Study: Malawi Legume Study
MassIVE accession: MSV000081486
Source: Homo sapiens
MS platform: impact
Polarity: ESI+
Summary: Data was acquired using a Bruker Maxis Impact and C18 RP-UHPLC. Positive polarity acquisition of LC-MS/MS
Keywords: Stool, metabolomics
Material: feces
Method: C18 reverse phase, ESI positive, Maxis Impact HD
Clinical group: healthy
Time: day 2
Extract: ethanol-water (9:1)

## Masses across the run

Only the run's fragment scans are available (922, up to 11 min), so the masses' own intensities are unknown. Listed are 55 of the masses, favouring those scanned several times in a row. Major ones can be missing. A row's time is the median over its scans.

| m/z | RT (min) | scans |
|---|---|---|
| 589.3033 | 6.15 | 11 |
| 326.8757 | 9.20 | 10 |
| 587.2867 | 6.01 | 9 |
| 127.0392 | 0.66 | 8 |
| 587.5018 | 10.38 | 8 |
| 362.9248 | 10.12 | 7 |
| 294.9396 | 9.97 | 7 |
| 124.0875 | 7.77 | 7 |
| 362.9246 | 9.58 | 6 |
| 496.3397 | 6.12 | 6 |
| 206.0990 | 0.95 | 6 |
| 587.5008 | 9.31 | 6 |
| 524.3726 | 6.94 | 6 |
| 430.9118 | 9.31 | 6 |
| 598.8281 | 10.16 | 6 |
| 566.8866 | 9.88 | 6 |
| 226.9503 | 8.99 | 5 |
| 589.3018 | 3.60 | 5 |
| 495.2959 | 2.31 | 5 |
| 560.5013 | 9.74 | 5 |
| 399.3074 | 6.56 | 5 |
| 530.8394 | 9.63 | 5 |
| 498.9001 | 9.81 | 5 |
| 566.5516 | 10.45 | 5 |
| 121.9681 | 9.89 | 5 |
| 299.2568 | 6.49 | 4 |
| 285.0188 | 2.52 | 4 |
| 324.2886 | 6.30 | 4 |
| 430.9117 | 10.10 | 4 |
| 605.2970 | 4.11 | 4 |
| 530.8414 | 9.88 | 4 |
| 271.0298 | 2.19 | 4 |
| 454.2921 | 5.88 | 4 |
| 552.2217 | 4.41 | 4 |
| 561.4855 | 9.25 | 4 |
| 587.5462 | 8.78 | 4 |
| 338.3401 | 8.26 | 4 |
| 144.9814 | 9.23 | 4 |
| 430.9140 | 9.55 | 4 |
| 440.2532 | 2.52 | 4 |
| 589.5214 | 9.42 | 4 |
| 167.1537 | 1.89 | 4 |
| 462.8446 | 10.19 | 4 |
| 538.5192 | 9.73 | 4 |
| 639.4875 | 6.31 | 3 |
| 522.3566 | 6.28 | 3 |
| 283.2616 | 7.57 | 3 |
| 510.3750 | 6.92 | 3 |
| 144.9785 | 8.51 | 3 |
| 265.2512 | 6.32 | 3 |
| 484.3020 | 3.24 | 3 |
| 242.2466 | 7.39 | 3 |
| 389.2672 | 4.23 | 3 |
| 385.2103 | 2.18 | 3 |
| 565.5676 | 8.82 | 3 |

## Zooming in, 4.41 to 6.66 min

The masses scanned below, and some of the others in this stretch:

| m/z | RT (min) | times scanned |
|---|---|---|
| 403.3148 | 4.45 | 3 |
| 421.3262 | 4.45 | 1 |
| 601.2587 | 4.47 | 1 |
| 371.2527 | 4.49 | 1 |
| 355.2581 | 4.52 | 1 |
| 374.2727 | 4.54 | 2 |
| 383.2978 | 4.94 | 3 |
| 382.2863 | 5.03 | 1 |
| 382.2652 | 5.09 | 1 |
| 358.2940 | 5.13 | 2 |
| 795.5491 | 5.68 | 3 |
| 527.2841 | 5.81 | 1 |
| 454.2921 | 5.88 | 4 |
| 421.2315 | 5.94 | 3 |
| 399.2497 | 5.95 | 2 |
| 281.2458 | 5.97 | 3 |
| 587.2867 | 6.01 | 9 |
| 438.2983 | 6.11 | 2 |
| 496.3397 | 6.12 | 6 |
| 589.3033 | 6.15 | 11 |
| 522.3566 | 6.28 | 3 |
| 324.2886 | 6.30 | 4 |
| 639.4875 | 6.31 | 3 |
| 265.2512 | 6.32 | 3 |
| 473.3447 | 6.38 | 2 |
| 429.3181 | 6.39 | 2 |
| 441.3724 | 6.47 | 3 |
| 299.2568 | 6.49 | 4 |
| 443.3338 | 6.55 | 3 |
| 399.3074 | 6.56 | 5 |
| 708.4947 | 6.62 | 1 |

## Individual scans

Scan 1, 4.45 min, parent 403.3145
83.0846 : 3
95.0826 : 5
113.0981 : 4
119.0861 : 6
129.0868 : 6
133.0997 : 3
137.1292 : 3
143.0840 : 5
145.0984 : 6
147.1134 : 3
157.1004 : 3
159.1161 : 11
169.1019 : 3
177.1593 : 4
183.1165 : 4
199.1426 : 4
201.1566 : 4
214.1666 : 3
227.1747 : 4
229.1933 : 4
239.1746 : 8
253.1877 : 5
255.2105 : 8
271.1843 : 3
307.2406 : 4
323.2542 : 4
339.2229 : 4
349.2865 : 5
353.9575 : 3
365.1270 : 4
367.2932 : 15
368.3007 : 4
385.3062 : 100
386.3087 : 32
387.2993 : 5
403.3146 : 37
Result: Tentative composition C21H43N2O5+. A better scan would help confirm this.
Peak formulas, by exact mass:
119.0861 C9H11+
145.0984 C6H13N2O2+
159.1161 C12H15+
177.1593 C8H21N2O2+
255.2105 C19H27+
307.2406 C18H31N2O2+
349.2865 C21H37N2O2+
367.2932 C21H39N2O3+
385.3062 C21H41N2O4+
403.3146 precursor

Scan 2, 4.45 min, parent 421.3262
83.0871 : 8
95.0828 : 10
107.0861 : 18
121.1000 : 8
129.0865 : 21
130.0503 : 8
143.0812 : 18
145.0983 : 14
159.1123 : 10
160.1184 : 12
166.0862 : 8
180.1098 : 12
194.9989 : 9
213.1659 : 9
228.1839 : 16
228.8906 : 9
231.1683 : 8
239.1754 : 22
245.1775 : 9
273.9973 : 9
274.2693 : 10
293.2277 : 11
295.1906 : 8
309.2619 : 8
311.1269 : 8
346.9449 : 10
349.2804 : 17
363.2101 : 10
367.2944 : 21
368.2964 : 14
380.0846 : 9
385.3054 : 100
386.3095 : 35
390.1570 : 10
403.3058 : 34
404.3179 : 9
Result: Precursor loses 2 H2O to 385.3054, 3 H2O to 367.2944. Small ions: 143.0812 C6H11N2O2+, 130.0503 C5H8NO3+, 107.0861 C8H11+. No formula scored well. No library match.

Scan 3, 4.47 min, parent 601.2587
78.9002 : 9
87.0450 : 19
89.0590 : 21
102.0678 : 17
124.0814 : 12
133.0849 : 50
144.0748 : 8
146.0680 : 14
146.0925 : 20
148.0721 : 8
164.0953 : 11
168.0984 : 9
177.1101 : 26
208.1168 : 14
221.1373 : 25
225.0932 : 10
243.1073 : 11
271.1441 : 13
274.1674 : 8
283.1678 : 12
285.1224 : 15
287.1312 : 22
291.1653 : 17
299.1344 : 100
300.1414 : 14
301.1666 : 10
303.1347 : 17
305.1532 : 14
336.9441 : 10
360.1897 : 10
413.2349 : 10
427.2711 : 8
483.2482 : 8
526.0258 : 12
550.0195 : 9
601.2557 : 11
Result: Small ions: 89.0590 C4H9O2+, 87.0450 C4H7O2+. Often a marker: 89.0590 (polyethylene glycol unit); isomers are possible. No formula scored well. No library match.

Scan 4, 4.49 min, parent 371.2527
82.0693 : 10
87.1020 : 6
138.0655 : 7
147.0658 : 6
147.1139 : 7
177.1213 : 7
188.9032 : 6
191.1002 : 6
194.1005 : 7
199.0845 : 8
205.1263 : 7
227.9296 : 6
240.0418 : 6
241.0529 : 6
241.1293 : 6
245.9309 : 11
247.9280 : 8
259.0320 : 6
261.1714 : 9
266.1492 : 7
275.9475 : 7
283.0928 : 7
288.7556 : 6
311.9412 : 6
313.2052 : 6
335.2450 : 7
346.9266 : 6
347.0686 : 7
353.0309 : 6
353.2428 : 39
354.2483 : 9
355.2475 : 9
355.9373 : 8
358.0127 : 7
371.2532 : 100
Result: Tentative composition C22H36NaO3+. A better scan would help confirm this.

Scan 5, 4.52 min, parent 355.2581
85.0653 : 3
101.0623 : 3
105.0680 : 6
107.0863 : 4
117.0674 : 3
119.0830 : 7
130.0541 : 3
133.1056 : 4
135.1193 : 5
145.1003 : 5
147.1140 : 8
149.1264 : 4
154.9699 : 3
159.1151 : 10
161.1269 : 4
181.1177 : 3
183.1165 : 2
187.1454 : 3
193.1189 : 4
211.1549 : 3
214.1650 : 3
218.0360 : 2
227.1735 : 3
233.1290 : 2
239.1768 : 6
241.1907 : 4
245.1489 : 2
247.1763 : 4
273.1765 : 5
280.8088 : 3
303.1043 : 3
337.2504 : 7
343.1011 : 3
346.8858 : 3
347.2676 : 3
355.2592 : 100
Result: Tentative composition C22H36NaO2+. A better scan would help confirm this.

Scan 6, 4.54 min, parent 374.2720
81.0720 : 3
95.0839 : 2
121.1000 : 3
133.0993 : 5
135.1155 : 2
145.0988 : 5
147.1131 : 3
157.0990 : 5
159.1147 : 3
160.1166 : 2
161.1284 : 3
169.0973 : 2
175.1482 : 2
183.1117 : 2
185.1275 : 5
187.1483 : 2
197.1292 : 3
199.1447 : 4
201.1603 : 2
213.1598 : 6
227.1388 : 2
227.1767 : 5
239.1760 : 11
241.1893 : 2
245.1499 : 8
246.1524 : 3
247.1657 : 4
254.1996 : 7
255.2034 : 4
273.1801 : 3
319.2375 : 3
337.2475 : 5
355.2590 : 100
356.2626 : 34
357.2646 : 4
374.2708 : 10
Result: Tentative composition C23H36NO3+. A better scan would help confirm this. Much of the strong signal is not assigned to this ion.

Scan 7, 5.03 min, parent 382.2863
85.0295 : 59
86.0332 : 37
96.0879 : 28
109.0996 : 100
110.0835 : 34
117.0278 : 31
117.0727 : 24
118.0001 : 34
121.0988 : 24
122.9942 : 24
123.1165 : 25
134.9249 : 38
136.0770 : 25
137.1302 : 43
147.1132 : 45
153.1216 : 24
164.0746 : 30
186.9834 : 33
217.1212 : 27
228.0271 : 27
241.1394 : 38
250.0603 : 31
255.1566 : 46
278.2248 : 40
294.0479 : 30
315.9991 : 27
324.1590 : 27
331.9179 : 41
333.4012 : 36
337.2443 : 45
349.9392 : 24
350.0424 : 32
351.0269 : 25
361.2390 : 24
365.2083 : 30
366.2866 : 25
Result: Small ions: 136.0770 C8H10NO+, 123.1165 C9H15+, 85.0295 C4H5O2+. Often a marker: 136.0770 (tyrosine immonium); isomers are possible. No formula scored well. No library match.

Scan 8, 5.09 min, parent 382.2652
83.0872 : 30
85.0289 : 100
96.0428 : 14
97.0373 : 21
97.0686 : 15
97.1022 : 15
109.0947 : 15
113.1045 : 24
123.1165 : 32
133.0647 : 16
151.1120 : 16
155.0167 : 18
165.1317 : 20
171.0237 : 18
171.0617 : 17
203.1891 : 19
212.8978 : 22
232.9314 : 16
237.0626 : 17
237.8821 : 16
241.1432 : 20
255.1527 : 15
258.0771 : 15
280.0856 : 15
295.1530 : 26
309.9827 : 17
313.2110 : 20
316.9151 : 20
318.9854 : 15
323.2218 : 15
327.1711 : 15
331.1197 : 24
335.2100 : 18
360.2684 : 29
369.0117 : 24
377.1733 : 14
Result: Small ions: 123.1165 C9H15+, 97.1022 C7H13+, 85.0289 C4H5O2+. No formula scored well. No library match.

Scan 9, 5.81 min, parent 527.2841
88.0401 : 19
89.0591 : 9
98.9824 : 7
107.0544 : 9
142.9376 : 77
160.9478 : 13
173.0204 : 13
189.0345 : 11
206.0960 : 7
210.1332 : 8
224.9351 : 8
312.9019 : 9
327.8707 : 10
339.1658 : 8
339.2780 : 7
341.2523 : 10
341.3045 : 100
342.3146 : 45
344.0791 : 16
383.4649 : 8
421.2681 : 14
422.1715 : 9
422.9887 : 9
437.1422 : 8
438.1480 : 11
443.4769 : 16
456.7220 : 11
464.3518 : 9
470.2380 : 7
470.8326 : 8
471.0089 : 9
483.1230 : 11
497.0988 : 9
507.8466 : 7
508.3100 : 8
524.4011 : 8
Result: Small ions: 89.0591 C4H9O2+, 88.0401 C3H6NO2+. No formula scored well. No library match.

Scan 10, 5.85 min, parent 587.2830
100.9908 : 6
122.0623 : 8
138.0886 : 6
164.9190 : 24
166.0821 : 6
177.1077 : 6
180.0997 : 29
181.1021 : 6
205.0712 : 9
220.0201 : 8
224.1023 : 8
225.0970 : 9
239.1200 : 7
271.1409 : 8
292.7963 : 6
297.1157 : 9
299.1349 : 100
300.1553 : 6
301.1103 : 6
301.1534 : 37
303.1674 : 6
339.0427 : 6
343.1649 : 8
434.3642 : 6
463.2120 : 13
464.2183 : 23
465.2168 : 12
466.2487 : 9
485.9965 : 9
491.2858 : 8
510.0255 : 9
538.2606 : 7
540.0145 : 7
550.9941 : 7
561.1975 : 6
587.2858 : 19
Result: Tentative composition C33H39N4O6+. A better scan would help confirm this.
Peak formulas, by exact mass:
138.0886 C3H12N3O3+
166.0821 C4H12N3O4+
224.1023 C10H14N3O3+
225.0970 C9H13N4O3+
271.1409 C11H19N4O4+
299.1349 C12H19N4O5+
300.1553 C13H22N3O5+
301.1534 C17H21N2O3+
303.1674 C12H23N4O5+
343.1649 C19H23N2O4+
463.2120 C28H31O6+
464.2183 C26H30N3O5+
466.2487 C30H32N3O2+
587.2858 precursor

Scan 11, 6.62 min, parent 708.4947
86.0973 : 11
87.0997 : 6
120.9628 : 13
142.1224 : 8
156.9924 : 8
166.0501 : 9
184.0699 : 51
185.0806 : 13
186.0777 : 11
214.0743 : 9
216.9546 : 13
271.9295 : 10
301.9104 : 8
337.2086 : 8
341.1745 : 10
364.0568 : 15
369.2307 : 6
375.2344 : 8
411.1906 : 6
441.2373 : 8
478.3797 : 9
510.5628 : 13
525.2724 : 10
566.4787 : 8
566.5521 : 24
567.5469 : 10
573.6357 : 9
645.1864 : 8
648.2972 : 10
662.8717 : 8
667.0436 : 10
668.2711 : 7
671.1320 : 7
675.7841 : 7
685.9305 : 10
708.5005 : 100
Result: Tentative composition C40H71NO7P+. A better scan would help confirm this.

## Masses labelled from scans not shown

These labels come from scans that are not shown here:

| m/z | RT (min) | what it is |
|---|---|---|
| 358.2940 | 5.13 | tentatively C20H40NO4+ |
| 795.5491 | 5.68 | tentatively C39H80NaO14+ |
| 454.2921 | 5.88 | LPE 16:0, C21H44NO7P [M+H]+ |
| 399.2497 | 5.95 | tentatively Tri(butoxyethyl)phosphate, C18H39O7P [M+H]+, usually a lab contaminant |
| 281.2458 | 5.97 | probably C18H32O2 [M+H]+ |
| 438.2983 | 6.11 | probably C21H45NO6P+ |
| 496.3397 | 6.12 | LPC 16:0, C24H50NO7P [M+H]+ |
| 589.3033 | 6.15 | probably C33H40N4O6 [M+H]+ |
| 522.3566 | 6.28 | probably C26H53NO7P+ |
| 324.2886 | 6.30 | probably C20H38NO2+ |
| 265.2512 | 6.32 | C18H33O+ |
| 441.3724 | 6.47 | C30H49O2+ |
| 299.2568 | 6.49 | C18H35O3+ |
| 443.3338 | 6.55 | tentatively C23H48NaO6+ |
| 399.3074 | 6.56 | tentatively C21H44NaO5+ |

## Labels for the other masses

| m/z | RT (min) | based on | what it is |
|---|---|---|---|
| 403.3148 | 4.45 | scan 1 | tentatively C21H43N2O5+ |
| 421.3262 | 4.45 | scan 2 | no label |
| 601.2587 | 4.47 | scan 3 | no label |
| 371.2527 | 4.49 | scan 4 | tentatively C22H36NaO3+ |
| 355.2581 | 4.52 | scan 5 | tentatively C22H36NaO2+ |
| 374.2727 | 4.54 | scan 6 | tentatively C23H36NO3+ (the spectrum may be mixed) |
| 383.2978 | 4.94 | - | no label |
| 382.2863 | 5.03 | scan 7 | no label |
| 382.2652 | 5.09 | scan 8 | no label |
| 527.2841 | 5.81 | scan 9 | no label |
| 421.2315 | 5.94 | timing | probably [M+Na]+ of the molecule that gives 399.2497 (tentatively Tri(butoxyethyl)phosphate), usually a lab contaminant |
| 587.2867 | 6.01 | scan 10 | tentatively C33H39N4O6+ |
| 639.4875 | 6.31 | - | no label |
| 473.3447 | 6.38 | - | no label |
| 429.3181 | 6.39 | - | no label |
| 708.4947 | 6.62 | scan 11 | tentatively C40H71NO7P+ |

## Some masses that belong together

- At 5.95 min, 2 masses probably come from one molecule, tentatively Tri(butoxyethyl)phosphate (C18H39O7P), usually a lab contaminant: 399.2497 [M+H]+ and 421.2315 [M+Na]+.